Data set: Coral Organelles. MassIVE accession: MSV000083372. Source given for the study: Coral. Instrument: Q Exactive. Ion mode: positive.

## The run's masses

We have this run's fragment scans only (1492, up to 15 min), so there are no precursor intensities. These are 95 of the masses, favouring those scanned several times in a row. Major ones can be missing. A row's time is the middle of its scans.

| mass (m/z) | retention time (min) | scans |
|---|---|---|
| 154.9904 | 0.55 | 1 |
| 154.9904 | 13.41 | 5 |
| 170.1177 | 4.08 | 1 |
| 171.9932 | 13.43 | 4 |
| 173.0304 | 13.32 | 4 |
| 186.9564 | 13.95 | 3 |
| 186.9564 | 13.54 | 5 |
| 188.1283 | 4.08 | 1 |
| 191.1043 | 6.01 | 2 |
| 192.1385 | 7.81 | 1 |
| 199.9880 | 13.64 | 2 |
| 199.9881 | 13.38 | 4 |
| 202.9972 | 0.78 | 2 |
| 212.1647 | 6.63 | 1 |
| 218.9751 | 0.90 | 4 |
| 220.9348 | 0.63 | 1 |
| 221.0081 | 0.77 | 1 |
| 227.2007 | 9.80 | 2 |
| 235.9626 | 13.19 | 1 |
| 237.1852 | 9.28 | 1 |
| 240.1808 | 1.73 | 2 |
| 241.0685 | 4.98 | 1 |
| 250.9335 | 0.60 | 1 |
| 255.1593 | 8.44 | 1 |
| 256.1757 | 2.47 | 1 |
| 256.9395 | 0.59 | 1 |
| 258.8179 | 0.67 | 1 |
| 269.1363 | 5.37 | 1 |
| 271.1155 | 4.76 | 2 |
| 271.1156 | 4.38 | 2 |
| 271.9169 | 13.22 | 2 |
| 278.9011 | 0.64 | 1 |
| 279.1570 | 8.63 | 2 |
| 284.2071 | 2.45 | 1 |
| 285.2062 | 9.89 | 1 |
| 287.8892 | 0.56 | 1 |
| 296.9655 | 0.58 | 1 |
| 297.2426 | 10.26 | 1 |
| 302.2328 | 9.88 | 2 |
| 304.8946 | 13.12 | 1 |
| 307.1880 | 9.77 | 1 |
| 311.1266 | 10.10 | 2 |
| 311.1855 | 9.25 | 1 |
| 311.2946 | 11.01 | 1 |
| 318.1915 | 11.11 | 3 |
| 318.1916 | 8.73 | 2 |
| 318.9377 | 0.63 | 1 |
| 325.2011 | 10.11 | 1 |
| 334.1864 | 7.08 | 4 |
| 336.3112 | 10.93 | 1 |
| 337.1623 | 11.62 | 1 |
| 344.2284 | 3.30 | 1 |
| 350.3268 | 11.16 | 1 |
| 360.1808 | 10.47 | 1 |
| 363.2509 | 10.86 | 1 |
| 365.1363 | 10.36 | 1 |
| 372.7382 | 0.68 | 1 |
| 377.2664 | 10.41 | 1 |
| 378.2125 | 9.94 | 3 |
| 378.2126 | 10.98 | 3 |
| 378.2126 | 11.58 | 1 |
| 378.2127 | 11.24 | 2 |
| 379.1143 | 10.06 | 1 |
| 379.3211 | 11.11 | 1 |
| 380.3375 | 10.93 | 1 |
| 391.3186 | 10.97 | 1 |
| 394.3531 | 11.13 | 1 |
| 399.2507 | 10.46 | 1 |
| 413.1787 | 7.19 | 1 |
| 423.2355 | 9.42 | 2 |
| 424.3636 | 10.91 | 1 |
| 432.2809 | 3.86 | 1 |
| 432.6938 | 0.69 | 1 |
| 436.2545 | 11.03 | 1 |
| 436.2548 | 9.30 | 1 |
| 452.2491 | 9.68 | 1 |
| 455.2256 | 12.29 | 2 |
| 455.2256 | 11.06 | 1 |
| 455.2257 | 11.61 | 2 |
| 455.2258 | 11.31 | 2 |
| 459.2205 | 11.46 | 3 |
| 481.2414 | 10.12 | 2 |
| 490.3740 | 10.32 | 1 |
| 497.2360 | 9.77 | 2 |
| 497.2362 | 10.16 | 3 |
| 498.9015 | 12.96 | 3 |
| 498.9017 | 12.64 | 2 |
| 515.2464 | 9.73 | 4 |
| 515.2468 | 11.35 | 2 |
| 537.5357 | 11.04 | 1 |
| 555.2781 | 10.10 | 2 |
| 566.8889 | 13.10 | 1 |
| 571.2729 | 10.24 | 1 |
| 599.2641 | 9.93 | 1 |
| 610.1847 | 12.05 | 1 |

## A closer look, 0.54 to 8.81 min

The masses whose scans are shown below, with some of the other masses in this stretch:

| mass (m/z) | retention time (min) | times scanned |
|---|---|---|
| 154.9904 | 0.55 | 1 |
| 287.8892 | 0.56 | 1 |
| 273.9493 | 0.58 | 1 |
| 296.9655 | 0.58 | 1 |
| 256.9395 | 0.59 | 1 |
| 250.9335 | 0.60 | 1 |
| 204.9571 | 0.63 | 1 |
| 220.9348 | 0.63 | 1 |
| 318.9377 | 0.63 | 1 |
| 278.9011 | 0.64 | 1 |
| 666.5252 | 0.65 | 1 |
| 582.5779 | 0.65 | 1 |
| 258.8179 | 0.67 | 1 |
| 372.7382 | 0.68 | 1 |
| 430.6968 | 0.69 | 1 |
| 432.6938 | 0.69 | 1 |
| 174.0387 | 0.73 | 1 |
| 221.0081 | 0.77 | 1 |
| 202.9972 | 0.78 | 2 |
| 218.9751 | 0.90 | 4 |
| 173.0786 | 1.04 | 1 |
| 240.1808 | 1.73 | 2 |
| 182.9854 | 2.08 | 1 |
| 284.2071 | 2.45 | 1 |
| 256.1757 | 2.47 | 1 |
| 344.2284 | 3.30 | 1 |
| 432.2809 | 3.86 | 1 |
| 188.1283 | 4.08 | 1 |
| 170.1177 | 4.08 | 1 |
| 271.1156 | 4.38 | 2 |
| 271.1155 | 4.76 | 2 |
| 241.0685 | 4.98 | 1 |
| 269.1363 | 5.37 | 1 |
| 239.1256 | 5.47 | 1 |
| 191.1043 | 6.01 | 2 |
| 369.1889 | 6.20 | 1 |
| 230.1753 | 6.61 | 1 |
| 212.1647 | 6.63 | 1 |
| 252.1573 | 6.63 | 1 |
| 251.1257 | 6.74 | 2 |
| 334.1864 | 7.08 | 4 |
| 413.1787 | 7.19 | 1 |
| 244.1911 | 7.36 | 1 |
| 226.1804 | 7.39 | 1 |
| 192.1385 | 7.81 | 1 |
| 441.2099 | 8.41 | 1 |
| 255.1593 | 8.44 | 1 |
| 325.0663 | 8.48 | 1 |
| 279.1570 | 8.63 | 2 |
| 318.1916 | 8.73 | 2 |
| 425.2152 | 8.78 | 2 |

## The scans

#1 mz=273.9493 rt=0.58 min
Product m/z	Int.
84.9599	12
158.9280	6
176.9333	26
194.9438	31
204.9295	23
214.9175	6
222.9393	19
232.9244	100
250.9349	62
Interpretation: Reads as inorganic or metal-containing ion.

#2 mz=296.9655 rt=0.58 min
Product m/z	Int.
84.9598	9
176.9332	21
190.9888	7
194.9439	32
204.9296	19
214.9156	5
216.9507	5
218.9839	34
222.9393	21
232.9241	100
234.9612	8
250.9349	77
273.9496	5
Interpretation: Reads as inorganic or metal-containing ion.

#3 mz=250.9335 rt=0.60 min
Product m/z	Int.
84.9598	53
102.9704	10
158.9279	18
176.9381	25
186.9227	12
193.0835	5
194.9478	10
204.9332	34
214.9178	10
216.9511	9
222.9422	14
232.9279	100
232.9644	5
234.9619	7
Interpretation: Reads as inorganic or metal-containing ion.

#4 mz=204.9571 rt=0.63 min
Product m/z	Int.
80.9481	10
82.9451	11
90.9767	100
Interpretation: Reads as inorganic or metal-containing ion.

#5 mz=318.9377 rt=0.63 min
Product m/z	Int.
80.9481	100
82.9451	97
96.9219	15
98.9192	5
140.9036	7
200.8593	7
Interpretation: Reads as inorganic or metal-containing ion.

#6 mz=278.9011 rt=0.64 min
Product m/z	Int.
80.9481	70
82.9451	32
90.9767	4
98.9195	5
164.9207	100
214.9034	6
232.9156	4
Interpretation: Reads as inorganic or metal-containing ion.

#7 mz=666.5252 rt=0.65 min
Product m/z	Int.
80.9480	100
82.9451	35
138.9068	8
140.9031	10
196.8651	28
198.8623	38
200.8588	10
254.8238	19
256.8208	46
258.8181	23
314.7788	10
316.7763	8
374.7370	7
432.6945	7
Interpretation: Reads as inorganic or metal-containing ion.

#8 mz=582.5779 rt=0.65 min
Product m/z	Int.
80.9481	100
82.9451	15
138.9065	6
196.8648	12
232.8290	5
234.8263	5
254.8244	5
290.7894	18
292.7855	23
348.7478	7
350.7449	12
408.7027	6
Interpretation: Reads as inorganic or metal-containing ion.

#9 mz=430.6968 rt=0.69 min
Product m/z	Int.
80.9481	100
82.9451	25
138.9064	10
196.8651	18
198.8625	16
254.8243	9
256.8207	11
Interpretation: Reads as inorganic or metal-containing ion.

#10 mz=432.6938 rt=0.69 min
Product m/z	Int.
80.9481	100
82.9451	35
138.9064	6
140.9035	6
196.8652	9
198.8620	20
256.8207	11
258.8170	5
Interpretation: Reads as inorganic or metal-containing ion.

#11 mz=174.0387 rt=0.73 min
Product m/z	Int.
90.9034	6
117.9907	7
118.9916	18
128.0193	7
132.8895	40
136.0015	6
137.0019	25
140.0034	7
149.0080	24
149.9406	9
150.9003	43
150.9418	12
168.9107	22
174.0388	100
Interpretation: Ion formula C5H5N5NaO+; adduct and structure open. Another ion of the same compound would help confirm this. Some main peaks are unassigned, so the spectrum may be mixed.

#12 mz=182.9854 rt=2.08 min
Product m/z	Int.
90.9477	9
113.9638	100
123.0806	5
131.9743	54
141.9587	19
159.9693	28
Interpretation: Reads as inorganic or metal-containing ion.

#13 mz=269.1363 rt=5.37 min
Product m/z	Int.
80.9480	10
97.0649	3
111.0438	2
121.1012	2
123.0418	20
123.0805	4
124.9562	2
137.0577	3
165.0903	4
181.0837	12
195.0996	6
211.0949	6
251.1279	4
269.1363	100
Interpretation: C12H22NaO5+; most likely C12H22O5 as [M+Na]+. No structure assigned.
Peaks: 97.0649 C6H9O+; 111.0438 C6H7O2+; 121.1012 C9H13+; 165.0903 C10H13O2+; 181.0837 C8H14NaO3+ loss of C4H8O2; 195.0996 C9H16NaO3+ loss of C3H6O2; 211.0949 C9H16NaO4+ loss of C3H6O; 269.1363 precursor

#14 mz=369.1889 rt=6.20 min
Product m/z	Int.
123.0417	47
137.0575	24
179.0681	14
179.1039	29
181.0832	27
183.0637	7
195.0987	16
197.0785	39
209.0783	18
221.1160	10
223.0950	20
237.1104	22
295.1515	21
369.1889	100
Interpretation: C17H30NaO7+; most likely C17H30O7 as [M+Na]+. No structure assigned.
Peaks: 179.1039 C9H16NaO2+; 181.0832 C8H14NaO3+; 183.0637 C7H12NaO4+; 195.0987 C9H16NaO3+; 197.0785 C8H14NaO4+; 209.0783 C9H14NaO4+; 221.1160 C11H18NaO3+; 223.0950 C10H16NaO4+; 295.1515 C14H24NaO5+ loss of C3H6O2; 369.1889 precursor

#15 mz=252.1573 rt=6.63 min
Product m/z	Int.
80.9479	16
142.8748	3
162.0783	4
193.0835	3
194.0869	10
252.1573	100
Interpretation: Ion formula C12H23NNaO3+; adduct and structure open. Another ion of the same compound would help confirm this.

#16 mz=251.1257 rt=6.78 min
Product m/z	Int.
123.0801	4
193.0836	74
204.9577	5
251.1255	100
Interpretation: C12H20NaO4+; most likely C12H20O4 as [M+Na]+. No structure assigned.

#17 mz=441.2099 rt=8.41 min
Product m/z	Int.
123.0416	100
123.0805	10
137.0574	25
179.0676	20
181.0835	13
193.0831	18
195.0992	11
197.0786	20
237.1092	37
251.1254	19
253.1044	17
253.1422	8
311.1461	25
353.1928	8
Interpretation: C20H34NaO9+; most likely C20H34O9 as [M+Na]+. No structure assigned.
Peaks: 181.0835 C8H14NaO3+; 195.0992 C9H16NaO3+; 197.0786 C8H14NaO4+; 251.1254 C12H20NaO4+; 253.1044 C11H18NaO5+; 253.1422 C12H22NaO4+; 311.1461 C14H24NaO6+; 353.1928 C17H30NaO6+ loss of C3H4O3

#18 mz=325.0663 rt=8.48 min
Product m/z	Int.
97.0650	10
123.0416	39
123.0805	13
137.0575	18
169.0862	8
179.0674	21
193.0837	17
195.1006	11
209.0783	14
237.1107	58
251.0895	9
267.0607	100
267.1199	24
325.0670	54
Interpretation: Small ions: 97.0650 C6H9O+.

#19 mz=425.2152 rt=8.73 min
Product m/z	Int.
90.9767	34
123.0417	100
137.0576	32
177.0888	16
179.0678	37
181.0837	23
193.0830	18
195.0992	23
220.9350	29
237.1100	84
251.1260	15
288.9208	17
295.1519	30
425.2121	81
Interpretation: Tentative formulas, best first: C20H34NaO8+ 0.26.

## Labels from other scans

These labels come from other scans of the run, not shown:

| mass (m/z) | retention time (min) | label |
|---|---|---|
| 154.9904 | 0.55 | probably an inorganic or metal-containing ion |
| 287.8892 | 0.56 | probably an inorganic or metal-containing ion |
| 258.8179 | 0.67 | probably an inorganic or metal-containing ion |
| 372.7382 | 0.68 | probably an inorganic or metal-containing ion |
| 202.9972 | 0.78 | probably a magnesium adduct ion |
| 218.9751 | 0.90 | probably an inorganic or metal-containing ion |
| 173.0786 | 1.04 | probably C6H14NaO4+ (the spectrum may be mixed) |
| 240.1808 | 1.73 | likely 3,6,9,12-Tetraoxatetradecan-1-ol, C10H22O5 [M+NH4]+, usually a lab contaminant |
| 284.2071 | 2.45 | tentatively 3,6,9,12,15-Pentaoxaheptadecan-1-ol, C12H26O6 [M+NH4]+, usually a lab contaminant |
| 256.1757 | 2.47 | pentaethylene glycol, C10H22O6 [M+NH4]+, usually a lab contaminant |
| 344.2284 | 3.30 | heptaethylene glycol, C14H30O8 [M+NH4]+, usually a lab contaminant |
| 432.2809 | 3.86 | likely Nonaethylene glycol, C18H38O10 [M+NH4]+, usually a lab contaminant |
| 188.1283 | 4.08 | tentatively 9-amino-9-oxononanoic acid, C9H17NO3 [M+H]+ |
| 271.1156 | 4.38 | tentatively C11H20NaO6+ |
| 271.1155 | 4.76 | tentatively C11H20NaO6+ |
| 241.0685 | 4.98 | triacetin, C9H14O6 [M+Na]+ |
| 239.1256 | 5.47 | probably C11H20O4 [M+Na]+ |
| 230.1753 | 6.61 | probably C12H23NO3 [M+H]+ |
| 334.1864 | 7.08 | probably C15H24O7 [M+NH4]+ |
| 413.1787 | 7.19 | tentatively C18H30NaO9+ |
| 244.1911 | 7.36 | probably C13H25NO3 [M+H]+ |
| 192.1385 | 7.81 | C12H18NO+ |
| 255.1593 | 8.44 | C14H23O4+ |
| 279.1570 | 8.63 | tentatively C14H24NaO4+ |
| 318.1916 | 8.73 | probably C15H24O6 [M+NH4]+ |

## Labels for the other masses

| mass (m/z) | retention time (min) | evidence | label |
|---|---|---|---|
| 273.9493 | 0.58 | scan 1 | probably an inorganic or metal-containing ion |
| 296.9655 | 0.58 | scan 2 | probably an inorganic or metal-containing ion |
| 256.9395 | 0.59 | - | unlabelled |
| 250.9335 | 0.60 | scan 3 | probably an inorganic or metal-containing ion |
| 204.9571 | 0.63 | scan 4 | probably an inorganic or metal-containing ion |
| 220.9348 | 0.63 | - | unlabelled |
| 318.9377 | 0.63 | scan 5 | probably an inorganic or metal-containing ion |
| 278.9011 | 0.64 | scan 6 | probably an inorganic or metal-containing ion |
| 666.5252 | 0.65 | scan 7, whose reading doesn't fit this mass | unlabelled |
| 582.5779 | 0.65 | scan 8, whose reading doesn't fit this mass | unlabelled |
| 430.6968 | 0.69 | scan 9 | probably an inorganic or metal-containing ion |
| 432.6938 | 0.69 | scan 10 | probably an inorganic or metal-containing ion |
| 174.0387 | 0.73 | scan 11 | probably C5H5N5NaO+ (the spectrum may be mixed) |
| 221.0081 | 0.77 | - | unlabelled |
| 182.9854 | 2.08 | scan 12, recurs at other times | probably an inorganic or metal-containing ion (perhaps background, or a peak's tail) |
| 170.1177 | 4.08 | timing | probably [M+H-H2O]+ of the molecule that gives 188.1283 (tentatively 9-amino-9-oxononanoic acid) |
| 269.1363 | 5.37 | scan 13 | probably C12H22O5 [M+Na]+ |
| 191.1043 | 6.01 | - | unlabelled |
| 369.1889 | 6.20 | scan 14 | probably C17H30O7 [M+Na]+ |
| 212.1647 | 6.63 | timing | probably [M+H-H2O]+ of the molecule that gives 230.1753 (C12H23NO3) |
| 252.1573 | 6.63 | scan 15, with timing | probably [M+Na]+ of the molecule that gives 230.1753 (C12H23NO3) |
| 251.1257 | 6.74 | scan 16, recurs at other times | probably C12H20O4 [M+Na]+ (perhaps background, or a peak's tail) |
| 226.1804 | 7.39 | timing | probably [M+H-H2O]+ of the molecule that gives 244.1911 (C13H25NO3) |
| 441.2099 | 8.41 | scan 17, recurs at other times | probably C20H34O9 [M+Na]+ (perhaps background, or a peak's tail) |
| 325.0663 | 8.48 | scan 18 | unlabelled |
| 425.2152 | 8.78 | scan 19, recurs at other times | unlabelled (perhaps background, or a peak's tail) |

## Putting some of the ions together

- At 4.08 min, 2 masses probably come from one molecule, tentatively 9-amino-9-oxononanoic acid (C9H17NO3): 188.1283 [M+H]+ and 170.1177 [M+H-H2O]+.
- At 6.61 min, 3 masses probably come from one molecule, C12H23NO3: 230.1753 [M+H]+, 252.1573 [M+Na]+ and 212.1647 [M+H-H2O]+.
- At 7.36 min, 2 masses probably come from one molecule, C13H25NO3: 244.1911 [M+H]+ and 226.1804 [M+H-H2O]+.